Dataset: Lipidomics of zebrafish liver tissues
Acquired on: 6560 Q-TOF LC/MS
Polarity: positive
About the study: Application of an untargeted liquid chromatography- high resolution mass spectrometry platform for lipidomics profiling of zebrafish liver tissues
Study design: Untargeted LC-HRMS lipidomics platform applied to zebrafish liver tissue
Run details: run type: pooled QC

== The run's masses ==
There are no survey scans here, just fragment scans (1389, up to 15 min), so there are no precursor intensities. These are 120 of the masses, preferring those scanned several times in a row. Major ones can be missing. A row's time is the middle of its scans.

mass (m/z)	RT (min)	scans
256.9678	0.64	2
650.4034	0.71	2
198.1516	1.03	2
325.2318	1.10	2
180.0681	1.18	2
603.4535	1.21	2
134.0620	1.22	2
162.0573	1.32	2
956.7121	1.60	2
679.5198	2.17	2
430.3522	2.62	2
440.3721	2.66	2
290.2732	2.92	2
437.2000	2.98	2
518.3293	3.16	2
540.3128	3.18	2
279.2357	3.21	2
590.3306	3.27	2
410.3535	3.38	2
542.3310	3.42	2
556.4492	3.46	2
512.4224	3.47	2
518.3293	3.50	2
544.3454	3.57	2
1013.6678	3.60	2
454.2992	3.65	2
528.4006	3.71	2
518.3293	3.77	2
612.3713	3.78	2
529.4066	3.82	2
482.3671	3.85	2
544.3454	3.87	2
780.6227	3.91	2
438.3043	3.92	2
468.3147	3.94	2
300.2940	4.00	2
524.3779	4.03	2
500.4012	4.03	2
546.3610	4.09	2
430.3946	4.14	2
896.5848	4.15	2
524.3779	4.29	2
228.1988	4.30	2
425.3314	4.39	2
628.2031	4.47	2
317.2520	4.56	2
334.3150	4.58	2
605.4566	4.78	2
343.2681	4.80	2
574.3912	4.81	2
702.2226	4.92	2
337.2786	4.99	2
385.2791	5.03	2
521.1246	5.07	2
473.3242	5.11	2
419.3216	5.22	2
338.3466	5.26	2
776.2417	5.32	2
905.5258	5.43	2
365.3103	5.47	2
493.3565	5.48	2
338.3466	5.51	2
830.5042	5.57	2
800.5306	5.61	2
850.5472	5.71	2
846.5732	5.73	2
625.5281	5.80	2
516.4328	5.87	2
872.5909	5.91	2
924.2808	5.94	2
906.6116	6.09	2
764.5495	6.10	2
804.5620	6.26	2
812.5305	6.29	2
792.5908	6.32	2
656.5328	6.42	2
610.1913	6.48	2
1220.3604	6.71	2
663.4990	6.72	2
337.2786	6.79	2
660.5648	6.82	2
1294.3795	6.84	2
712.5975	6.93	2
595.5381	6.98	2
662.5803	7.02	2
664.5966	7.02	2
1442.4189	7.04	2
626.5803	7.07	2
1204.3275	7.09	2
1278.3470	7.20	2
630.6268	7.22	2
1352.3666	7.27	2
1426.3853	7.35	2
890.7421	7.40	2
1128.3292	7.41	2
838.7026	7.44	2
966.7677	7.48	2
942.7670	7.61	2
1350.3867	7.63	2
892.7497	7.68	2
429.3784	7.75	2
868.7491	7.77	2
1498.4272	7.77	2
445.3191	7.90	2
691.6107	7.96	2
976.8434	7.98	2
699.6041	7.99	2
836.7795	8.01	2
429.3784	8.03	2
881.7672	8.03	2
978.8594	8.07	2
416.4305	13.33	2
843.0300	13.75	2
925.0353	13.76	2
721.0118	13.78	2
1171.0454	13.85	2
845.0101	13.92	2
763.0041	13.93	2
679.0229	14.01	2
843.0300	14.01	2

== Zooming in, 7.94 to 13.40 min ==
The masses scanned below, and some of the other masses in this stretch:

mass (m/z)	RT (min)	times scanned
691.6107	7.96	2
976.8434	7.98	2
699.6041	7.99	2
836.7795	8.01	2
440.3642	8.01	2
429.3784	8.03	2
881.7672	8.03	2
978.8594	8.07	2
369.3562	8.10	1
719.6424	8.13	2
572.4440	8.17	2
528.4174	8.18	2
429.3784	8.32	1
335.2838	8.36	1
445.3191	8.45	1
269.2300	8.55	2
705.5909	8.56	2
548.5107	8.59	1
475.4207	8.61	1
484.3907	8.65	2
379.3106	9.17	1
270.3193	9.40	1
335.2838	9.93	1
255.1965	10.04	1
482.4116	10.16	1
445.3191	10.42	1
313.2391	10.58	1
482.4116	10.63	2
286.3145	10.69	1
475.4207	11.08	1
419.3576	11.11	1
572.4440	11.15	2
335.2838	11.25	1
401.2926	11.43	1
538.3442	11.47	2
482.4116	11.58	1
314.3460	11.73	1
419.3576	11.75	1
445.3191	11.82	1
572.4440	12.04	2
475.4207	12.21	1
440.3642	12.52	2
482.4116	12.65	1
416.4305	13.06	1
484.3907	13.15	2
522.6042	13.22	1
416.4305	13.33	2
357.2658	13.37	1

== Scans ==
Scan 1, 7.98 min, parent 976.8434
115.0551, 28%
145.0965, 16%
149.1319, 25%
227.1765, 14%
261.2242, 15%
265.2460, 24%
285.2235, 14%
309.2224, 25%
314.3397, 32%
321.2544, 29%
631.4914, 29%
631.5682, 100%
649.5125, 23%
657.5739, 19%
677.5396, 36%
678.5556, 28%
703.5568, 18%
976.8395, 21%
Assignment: Ion formula C63H110NO6+; adduct and structure open. Confidence 0.96. Likely class: Glycerolipids.
Annotated peaks: 115.0551 = C9H7+ | 149.1319 = C11H17+ | 309.2224 = C22H29O+ | 314.3397 = C20H44NO+ | 631.4914 = C39H67O6+ | 677.5396 = C44H71NO4+• | 678.5556 = C45H74O4+• | 703.5568 = C46H73NO4+• | 976.8395 = C63H110NO6+ precursor

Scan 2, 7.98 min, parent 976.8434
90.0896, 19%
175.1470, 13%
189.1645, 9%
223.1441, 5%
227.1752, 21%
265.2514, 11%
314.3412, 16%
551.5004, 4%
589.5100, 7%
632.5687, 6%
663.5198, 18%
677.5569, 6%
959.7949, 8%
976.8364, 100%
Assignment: Ion formula C63H110NO6+; adduct and structure open. Confidence 0.98. Likely class: Glycerolipids.
Annotated peaks: 175.1470 = C13H19+ | 189.1645 = C14H21+ | 265.2514 = C18H33O+ | 314.3412 = C20H44NO+ | 551.5004 = C35H67O4+ | 663.5198 = C43H69NO4+• | 677.5569 = C41H75NO6+• | 976.8364 = C63H110NO6+ precursor

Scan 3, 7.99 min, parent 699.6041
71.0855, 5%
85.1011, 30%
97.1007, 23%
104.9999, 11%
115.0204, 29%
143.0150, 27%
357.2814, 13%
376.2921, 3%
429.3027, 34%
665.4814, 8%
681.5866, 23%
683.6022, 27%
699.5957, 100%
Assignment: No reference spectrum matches. No formula scored well. Mass differences fit H2O to 681.5866. By mass alone: 97.1007 C7H13+, 85.1011 C6H13+, 71.0855 C5H11+.

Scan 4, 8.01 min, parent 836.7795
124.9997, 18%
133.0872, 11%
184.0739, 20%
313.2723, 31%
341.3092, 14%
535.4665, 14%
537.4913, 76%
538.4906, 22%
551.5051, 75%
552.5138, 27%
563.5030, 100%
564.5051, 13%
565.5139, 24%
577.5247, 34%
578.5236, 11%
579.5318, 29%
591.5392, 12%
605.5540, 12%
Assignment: Level 3: TG 49:1 | C52H98O6 | [M+NH4]+. Only the total of carbons and double bonds is known.
Annotated peaks: 313.2723 = C19H37O3+ | 341.3092 = C24H39N+• | 551.5051 = C35H67O4+ | 563.5030 = C36H67O4+ | 579.5318 = C37H71O4+

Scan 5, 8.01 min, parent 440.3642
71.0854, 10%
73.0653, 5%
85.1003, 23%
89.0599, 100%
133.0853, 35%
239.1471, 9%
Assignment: [M+NH4]+ of C22H46O7; a weak lead is CCCCCCCCCCOCCOCCOCCOCCOCCOCCO or something close to it. Confidence 0.61.
Annotated peaks: 71.0854 = C5H11+ | 73.0653 = C4H9O+ | 85.1003 = C6H13+ | 89.0599 = C4H9O2+ | 133.0853 = C6H13O3+ | 239.1471 = C10H23O6+

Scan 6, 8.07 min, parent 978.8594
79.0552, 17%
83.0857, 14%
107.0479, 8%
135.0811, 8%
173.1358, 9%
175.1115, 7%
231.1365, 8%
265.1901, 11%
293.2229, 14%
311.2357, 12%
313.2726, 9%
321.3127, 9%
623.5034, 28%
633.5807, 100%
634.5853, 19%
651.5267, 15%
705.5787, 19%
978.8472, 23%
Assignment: triacylglycerol; TG 60:7; C63H108O6; [M+NH4]+.
Annotated peaks: 79.0552 = C6H7+ | 83.0857 = C6H11+ | 135.0811 = C9H11O+ | 175.1115 = C12H15O+ | 231.1365 = C15H19O2+ | 311.2357 = C22H31O+ | 313.2726 = C19H37O3+ | 321.3127 = C22H41O+ | 623.5034 = C41H67O4+ | 633.5807 = C41H77O4+ | 705.5787 = C47H77O4+ | 978.8472 = C63H112NO6+ precursor

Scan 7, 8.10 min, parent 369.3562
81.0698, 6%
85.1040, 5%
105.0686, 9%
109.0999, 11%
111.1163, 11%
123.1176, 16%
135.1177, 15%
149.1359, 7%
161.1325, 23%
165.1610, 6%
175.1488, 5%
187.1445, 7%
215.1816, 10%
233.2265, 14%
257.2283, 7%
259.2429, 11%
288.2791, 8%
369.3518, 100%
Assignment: Ion formula probably C27H45+. Confidence 0.76.
Annotated peaks: 81.0698 = C6H9+ | 111.1163 = C8H15+ | 123.1176 = C9H15+ | 135.1177 = C10H15+ | 161.1325 = C12H17+ | 175.1488 = C13H19+ | 233.2265 = C17H29+ | 259.2429 = C19H31+ | 288.2791 = C21H36+• | 369.3518 = C27H45+ precursor

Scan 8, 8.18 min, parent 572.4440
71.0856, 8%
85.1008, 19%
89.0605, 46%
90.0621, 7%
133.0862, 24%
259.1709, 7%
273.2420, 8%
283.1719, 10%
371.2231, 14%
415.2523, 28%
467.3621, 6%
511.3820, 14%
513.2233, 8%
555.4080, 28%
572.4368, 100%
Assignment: C28H62NO10+; most likely C28H58O10 as [M+NH4]+. No structure assigned. Confidence 0.90. Likely class: Organooxygen compounds.
Annotated peaks: 71.0856 = C5H11+ | 85.1008 = C6H13+ | 89.0605 = C4H9O2+ | 133.0862 = C6H13O3+ | 273.2420 = C16H33O3+ | 415.2523 = C18H39O10+ | 467.3621 = C27H49NO5+• | 511.3820 = C26H55O9+ loss of C2H7NO | 555.4080 = C28H59O10+ loss of NH3 | 572.4368 = C28H62NO10+ precursor
Ranked candidates for C28H58O10 [M+NH4]+: CCCCCCCCCCOCCOCCOCCOCCOCCOCCOCCOCCOCCO: 31% | CC(C)CCCCCCCOCCOCCOCCOCCOCCOCCOCCOCCOCCO: 4% | not listed: 65%

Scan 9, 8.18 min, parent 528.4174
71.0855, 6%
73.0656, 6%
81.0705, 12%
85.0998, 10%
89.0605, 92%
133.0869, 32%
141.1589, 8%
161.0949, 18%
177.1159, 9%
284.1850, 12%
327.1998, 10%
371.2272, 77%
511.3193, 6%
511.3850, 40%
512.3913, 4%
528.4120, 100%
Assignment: [M+NH4]+ of C26H54O9; a weak lead is CCCCCCCCCCOCCOCCOCCOCCOCCOCCOCCOCCO or something close to it. Confidence 0.57. Likely class: Organooxygen compounds.
Annotated peaks: 71.0855 = C5H11+ | 73.0656 = C4H9O+ | 81.0705 = C6H9+ | 89.0605 = C4H9O2+ | 161.0949 = C11H13O+ | 284.1850 = C15H26NO4+ | 327.1998 = C14H31O8+ | 371.2272 = C16H35O9+ | 511.3850 = C26H55O9+ loss of NH3 | 528.4120 = C26H58NO9+ precursor

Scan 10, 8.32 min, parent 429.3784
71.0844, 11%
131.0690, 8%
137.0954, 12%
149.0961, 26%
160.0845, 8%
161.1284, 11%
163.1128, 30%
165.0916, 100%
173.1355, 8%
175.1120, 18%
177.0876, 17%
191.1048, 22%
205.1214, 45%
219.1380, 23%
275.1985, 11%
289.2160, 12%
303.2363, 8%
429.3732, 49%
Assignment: Ion formula C29H49O2+; adduct and structure open. A better scan would help confirm this. Confidence 0.92.
Annotated peaks: 71.0844 = C5H11+ | 137.0954 = C9H13O+ | 149.0961 = C10H13O+ | 165.0916 = C10H13O2+ | 175.1120 = C12H15O+ | 205.1214 = C13H17O2+ | 219.1380 = C14H19O2+ | 275.1985 = C18H27O2+ | 289.2160 = C19H29O2+ | 429.3732 = C29H49O2+ precursor

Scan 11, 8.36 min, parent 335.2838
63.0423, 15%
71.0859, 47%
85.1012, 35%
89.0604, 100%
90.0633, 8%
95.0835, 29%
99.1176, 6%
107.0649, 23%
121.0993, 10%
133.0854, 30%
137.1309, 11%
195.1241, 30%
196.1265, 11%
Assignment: Ion formula probably C18H39O5+. A better scan would help confirm this. Confidence 0.58.
Annotated peaks: 71.0859 = C5H11+ | 85.1012 = C6H13+ | 99.1176 = C7H15+
Ranked candidates for C18H38O5 [M+H]+: 2-[2-[2-(2-decoxyethoxy)ethoxy]ethoxy]ethanol, CCCCCCCCCCOCCOCCOCCOCCO: 24% | not listed: 76%

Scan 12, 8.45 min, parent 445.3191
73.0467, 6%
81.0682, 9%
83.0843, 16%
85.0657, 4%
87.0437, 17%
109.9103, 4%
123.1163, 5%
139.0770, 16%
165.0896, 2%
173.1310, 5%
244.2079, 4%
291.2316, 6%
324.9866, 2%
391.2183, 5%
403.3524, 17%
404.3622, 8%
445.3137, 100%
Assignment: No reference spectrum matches. No formula scored well. By mass alone: 123.1163 C9H15+, 87.0437 C4H7O2+, 85.0657 C5H9O+.

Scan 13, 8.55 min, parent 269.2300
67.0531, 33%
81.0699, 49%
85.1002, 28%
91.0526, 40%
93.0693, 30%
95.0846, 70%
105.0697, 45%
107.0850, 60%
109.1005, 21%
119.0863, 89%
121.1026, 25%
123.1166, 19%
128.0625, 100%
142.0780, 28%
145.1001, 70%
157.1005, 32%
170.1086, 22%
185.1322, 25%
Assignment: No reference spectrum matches. No formula scored well. By mass alone: 123.1166 C9H15+, 109.1005 C8H13+, 85.1002 C6H13+, 81.0699 C6H9+.

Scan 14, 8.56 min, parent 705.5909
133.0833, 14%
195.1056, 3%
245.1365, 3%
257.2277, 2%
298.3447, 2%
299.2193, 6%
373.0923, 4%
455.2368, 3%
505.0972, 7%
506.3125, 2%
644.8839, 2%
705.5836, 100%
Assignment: Ion formula probably C42H82NaO4S+. Another ion of the same compound would help confirm this.

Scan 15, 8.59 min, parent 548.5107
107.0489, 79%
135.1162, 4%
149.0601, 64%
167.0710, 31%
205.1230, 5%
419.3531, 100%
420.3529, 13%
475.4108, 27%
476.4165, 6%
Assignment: Likely Irganox 1076, CCCCCCCCCCCCCCCCCCOC(=O)CCc1cc(C(C)(C)C)c(O)c(C(C)(C)C)c1 or a close isomer (C35H62O3, [M+NH4]+). Confidence 0.72.
Annotated peaks: 107.0489 = C7H7O+ | 135.1162 = C10H15+ | 149.0601 = C9H9O2+ | 167.0710 = C9H11O3+ | 205.1230 = C13H17O2+ | 419.3531 = C27H47O3+ | 475.4108 = C31H55O3+ loss of C4H11N

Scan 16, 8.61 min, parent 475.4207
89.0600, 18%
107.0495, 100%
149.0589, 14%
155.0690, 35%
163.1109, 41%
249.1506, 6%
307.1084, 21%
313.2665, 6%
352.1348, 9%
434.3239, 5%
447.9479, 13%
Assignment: Ion formula probably C31H55O3+. Confidence 0.61.
Annotated peaks: 107.0495 = C7H7O+ | 149.0589 = C9H9O2+ | 163.1109 = C11H15O+
Ranked candidates for C31H54O3 [M+H]+: octadecyl 3-(3-tert-butyl-4-hydroxyphenyl)propanoate, CCCCCCCCCCCCCCCCCCOC(=O)CCc1ccc(O)c(C(C)(C)C)c1: 43% | not listed: 57%

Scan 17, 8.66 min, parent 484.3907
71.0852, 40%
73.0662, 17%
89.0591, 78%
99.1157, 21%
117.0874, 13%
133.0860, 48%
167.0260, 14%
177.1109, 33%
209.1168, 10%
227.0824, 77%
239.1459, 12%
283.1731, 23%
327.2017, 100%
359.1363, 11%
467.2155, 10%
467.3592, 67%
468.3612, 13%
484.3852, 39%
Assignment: [M+NH4]+ of C24H50O8; a weak lead is CCCCCCCCCCOCCOCCOCCOCCOCCOCCOCCO or something close to it. Confidence 0.51.
Annotated peaks: 71.0852 = C5H11+ | 89.0591 = C4H9O2+ | 99.1157 = C7H15+ | 133.0860 = C6H13O3+ | 177.1109 = C8H17O4+ | 209.1168 = C12H17O3+ | 283.1731 = C12H27O7+ | 327.2017 = C14H31O8+ | 467.3592 = C24H51O8+ loss of NH3 | 484.3852 = C24H54NO8+ precursor
Ranked candidates for C24H50O8 [M+NH4]+: CCCCCCCCCCOCCOCCOCCOCCOCCOCCOCCO: 45% | CCCCCC(CCC)COCCOCCOCCOCCOCCOCCOCCO: 6% | CC(C)CCCCCCCOCCOCCOCCOCCOCCOCCOCCO: 3% | not listed: 46%

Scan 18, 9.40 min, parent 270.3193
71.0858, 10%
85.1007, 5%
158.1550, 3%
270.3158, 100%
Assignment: Ion formula C18H40N+; adduct and structure open. Confidence 1.00.
Annotated peaks: 71.0858 = C5H11+ | 85.1007 = C6H13+ | 270.3158 = C18H40N+ precursor

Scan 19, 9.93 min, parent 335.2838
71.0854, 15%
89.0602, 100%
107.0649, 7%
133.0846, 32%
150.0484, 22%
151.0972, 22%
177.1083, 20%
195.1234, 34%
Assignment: C18H39O5+; most likely C18H38O5 as [M+H]+. No structure assigned. Confidence 0.95. Likely class: Organooxygen compounds.
Annotated peaks: 71.0854 = C5H11+ | 151.0972 = C6H15O4+ | 195.1234 = C8H19O5+
Ranked candidates for C18H38O5 [M+H]+: 2-[2-[2-(2-decan-2-yloxyethoxy)ethoxy]ethoxy]ethanol, CCCCCCCCC(C)OCCOCCOCCOCCO: 9% | 2-[2-[2-(2-decoxyethoxy)ethoxy]ethoxy]ethanol, CCCCCCCCCCOCCOCCOCCOCCO: 9% | not listed: 82%

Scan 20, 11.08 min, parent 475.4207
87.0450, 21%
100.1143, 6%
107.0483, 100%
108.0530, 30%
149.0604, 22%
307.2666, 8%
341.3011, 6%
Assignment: C31H55O3+; most likely C31H54O3 as [M+H]+. No structure assigned. Confidence 0.98. Likely class: Fatty Acyls.
Annotated peaks: 87.0450 = C4H7O2+ | 107.0483 = C7H7O+ | 149.0604 = C9H9O2+
Ranked candidates for C31H54O3 [M+H]+: CCCCCCCCCCCCCCCCCCCCCCOC(=O)CCc1ccc(O)cc1 (in silico): 14% | octadecyl 3-(3-tert-butyl-4-hydroxyphenyl)propanoate, CCCCCCCCCCCCCCCCCCOC(=O)CCc1ccc(O)c(C(C)(C)C)c1: 5% | not listed: 81%

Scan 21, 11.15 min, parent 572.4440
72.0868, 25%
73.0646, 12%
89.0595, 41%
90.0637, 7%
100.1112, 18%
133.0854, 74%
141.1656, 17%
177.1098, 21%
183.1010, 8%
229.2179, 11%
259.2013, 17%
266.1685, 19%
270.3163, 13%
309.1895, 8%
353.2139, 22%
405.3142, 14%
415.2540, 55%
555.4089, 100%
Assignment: C28H62NO10+; most likely C28H58O10 as [M+NH4]+. No structure assigned. Confidence 0.92. Likely class: Organooxygen compounds.
Annotated peaks: 73.0646 = C4H9O+ | 89.0595 = C4H9O2+ | 133.0854 = C6H13O3+ | 183.1010 = C10H15O3+ | 270.3163 = C18H40N+ | 309.1895 = C14H29O7+ | 415.2540 = C18H39O10+ | 555.4089 = C28H59O10+ loss of NH3
Ranked candidates for C28H58O10 [M+NH4]+: CCCCCCCCCCOCCOCCOCCOCCOCCOCCOCCOCCOCCO: 31% | CC(C)CCCCCCCOCCOCCOCCOCCOCCOCCOCCOCCOCCO: 4% | not listed: 65%

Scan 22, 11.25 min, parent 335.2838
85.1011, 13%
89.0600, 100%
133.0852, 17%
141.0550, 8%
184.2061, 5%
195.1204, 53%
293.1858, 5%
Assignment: C18H39O5+; most likely C18H38O5 as [M+H]+. No structure assigned. Confidence 0.96.
Annotated peaks: 85.1011 = C6H13+
Ranked candidates for C18H38O5 [M+H]+: 2-[2-[2-(2-decoxyethoxy)ethoxy]ethoxy]ethanol, CCCCCCCCCCOCCOCCOCCOCCO: 26% | 2-[2-[2-[2-(8-methylnonoxy)ethoxy]ethoxy]ethoxy]ethanol, CC(C)CCCCCCCOCCOCCOCCOCCO: 4% | 2-[2-[2-[2-(3-methylnonoxy)ethoxy]ethoxy]ethoxy]ethanol, CCCCCCC(C)CCOCCOCCOCCOCCO: 3% | not listed: 67%

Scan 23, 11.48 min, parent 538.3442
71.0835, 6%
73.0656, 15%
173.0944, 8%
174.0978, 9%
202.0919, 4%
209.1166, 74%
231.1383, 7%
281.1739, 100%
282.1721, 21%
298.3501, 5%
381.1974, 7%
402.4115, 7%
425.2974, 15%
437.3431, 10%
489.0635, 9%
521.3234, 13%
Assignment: C29H48NO8+; most likely C29H44O8 as [M+NH4]+. No structure assigned. Confidence 0.90. Likely class: Benzene and substituted derivatives. A better scan would help confirm this.
Annotated peaks: 73.0656 = C4H9O+ | 209.1166 = C12H17O3+ | 231.1383 = C15H19O2+ | 281.1739 = C16H25O4+
Ranked candidates for C29H44O8 [M+NH4]+: COCC(C)OCC(O)COc1ccc(C(C)(C)c2ccc(OCC(O)COC(C)COC)cc2)cc1 (in silico): 16% | not listed: 84%

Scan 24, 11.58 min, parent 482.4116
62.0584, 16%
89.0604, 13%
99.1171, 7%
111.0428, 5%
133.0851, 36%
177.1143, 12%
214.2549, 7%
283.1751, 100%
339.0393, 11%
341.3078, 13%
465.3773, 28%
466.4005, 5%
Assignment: C25H56NO7+; most likely C25H52O7 as [M+NH4]+. No structure assigned. Confidence 0.91. Likely class: Organooxygen compounds.
Annotated peaks: 99.1171 = C7H15+ | 283.1751 = C12H27O7+ | 465.3773 = C25H53O7+ loss of NH3
Ranked candidates for C25H52O7 [M+NH4]+: CCCCCCCCCCCCCOCCOCCOCCOCCOCCOCCO: 20% | CCCCCCCCCCCC(C)OCCOCCOCCOCCOCCOCCO (in silico): 10% | not listed: 70%

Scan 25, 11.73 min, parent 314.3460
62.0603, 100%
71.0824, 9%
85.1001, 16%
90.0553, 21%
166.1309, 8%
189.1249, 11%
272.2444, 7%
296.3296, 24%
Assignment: Ion formula C20H44NO+; adduct and structure open. Confidence 0.99.
Annotated peaks: 62.0603 = C2H8NO+ | 85.1001 = C6H13+ | 296.3296 = C20H42N+ loss of H2O

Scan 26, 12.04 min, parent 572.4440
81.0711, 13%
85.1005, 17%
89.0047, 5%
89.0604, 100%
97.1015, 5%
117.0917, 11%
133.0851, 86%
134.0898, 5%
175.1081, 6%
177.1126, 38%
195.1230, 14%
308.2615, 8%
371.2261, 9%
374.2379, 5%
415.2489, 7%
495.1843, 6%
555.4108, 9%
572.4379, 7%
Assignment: C28H62NO10+; most likely C28H58O10 as [M+NH4]+. No structure assigned. Confidence 0.93. Likely class: Organooxygen compounds.
Annotated peaks: 85.1005 = C6H13+ | 89.0604 = C4H9O2+ | 97.1015 = C7H13+ | 117.0917 = C6H13O2+ | 133.0851 = C6H13O3+ | 177.1126 = C8H17O4+ | 195.1230 = C8H19O5+ | 371.2261 = C16H35O9+ | 555.4108 = C28H59O10+ loss of NH3 | 572.4379 = C28H62NO10+ precursor
Ranked candidates for C28H58O10 [M+NH4]+: CCCCCCCCCCOCCOCCOCCOCCOCCOCCOCCOCCOCCO: 7% | CCCCCCC(CCC)OCCOCCOCCOCCOCCOCCOCCOCCOCCO: 5% | CCCCCCCCC(C)OCCOCCOCCOCCOCCOCCOCCOCCOCCO (in silico): 4% | not listed: 84%

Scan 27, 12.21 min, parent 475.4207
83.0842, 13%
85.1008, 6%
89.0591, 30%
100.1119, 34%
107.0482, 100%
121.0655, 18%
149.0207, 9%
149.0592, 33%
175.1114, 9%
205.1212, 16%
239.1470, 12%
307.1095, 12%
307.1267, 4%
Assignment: C31H55O3+; most likely C31H54O3 as [M+H]+. No structure assigned. Confidence 0.92. Likely class: Fatty Acyls.
Annotated peaks: 85.1008 = C6H13+ | 107.0482 = C7H7O+ | 121.0655 = C8H9O+ | 149.0592 = C9H9O2+ | 175.1114 = C12H15O+ | 205.1212 = C13H17O2+
Ranked candidates for C31H54O3 [M+H]+: octadecyl 3-(3-tert-butyl-4-hydroxyphenyl)propanoate, CCCCCCCCCCCCCCCCCCOC(=O)CCc1ccc(O)c(C(C)(C)C)c1: 32% | hexadecyl 3-[4-hydroxy-3,5-di(propan-2-yl)phenyl]propanoate, CCCCCCCCCCCCCCCCOC(=O)CCc1cc(C(C)C)c(O)c(C(C)C)c1: 6% | octadecyl 3-(3-butyl-4-hydroxyphenyl)propanoate, CCCCCCCCCCCCCCCCCCOC(=O)CCc1ccc(O)c(CCCC)c1: 4% | tetradecyl 3-(3,5-ditert-butyl-4-hydroxyphenyl)propanoate, CCCCCCCCCCCCCCOC(=O)CCc1cc(C(C)(C)C)c(O)c(C(C)(C)C)c1: 3% | not listed: 55%

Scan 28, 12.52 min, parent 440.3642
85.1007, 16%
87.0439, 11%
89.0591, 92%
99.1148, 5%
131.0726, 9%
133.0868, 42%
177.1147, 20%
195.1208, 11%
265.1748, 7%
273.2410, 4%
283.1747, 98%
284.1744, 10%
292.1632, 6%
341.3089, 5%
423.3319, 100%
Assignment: Ion formula C22H50NO7+; adduct and structure open. Confidence 1.00. Likely class: Organooxygen compounds.
Annotated peaks: 85.1007 = C6H13+ | 87.0439 = C4H7O2+ | 89.0591 = C4H9O2+ | 133.0868 = C6H13O3+ | 177.1147 = C11H15NO+• | 283.1747 = C12H27O7+ | 423.3319 = C22H47O7+ loss of NH3

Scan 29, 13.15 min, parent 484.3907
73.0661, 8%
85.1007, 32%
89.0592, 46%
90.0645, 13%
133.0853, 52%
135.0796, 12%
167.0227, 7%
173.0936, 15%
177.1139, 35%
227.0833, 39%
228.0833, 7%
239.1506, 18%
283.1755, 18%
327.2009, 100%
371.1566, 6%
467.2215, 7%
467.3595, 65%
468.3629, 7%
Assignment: Ion formula C24H54NO8+; adduct and structure open. Confidence 1.00. Likely class: Organooxygen compounds.
Annotated peaks: 85.1007 = C6H13+ | 89.0592 = C4H9O2+ | 133.0853 = C6H13O3+ | 135.0796 = C9H11O+ | 177.1139 = C11H15NO+• | 239.1506 = C13H21NO3+• | 283.1755 = C12H27O7+ | 327.2009 = C14H31O8+ | 467.3595 = C24H51O8+ loss of NH3

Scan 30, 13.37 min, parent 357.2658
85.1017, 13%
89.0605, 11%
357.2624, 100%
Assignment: Ion formula probably C18H38NaO5+. Another ion of the same compound would help confirm this. Confidence 0.72.
Annotated peaks: 85.1017 = C6H13+ | 357.2624 = C18H38NaO5+ precursor

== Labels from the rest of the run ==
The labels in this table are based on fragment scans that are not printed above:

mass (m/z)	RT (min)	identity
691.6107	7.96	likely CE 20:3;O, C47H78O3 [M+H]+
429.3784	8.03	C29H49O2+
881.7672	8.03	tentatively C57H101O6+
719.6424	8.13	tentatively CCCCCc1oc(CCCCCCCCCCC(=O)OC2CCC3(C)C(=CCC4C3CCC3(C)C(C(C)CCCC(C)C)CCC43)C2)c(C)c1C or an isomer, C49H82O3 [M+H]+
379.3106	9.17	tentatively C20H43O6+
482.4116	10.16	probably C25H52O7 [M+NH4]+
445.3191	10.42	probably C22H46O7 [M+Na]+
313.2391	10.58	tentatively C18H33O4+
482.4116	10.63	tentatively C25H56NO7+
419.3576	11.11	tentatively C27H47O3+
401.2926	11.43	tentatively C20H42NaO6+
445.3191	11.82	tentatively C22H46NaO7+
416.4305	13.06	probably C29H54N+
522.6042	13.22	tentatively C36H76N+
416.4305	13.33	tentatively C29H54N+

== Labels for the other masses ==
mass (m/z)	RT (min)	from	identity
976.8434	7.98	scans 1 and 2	C63H110NO6+
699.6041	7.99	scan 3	no label
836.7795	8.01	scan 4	TG 49:1, C52H98O6 [M+NH4]+
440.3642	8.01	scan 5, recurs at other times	tentatively CCCCCCCCCCOCCOCCOCCOCCOCCOCCO or an isomer, C22H46O7 [M+NH4]+, usually a lab contaminant (perhaps background, or a peak's tail)
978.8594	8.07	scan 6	TG 60:7, C63H108O6 [M+NH4]+
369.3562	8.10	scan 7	tentatively C27H45+
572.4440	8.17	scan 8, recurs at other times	probably C28H58O10 [M+NH4]+ (perhaps background, or a peak's tail)
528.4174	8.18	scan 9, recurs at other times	tentatively CCCCCCCCCCOCCOCCOCCOCCOCCOCCOCCOCCO or an isomer, C26H54O9 [M+NH4]+, usually a lab contaminant (perhaps background, or a peak's tail)
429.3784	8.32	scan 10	probably C29H49O2+
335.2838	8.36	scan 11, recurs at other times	tentatively C18H39O5+ (perhaps background, or a peak's tail)
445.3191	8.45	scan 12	no label
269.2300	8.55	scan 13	no label
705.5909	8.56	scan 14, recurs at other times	tentatively C42H82NaO4S+ (perhaps background, or a peak's tail)
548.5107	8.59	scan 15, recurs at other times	likely Irganox 1076 or an isomer, C35H62O3 [M+NH4]+, usually a lab contaminant (perhaps background, or a peak's tail)
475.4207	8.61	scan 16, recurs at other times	tentatively C31H55O3+ (perhaps background, or a peak's tail)
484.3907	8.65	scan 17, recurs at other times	tentatively CCCCCCCCCCOCCOCCOCCOCCOCCOCCOCCO or an isomer, C24H50O8 [M+NH4]+, usually a lab contaminant (perhaps background, or a peak's tail)
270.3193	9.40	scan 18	C18H40N+
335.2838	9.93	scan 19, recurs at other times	probably C18H38O5 [M+H]+ (perhaps background, or a peak's tail)
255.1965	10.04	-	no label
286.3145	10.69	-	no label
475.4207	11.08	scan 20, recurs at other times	probably C31H54O3 [M+H]+ (perhaps background, or a peak's tail)
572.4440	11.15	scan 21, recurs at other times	probably C28H58O10 [M+NH4]+ (perhaps background, or a peak's tail)
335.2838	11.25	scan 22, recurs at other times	probably C18H38O5 [M+H]+ (perhaps background, or a peak's tail)
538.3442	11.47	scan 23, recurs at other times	probably C29H44O8 [M+NH4]+ (perhaps background, or a peak's tail)
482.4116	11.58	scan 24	probably C25H52O7 [M+NH4]+
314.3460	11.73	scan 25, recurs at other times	C20H44NO+ (perhaps background, or a peak's tail)
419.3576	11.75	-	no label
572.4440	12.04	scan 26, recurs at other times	probably C28H58O10 [M+NH4]+ (perhaps background, or a peak's tail)
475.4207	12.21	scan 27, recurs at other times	probably C31H54O3 [M+H]+ (perhaps background, or a peak's tail)
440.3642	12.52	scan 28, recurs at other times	C22H50NO7+ (perhaps background, or a peak's tail)
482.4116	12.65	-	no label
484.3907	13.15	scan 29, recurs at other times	C24H54NO8+ (perhaps background, or a peak's tail)
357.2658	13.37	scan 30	tentatively C18H38NaO5+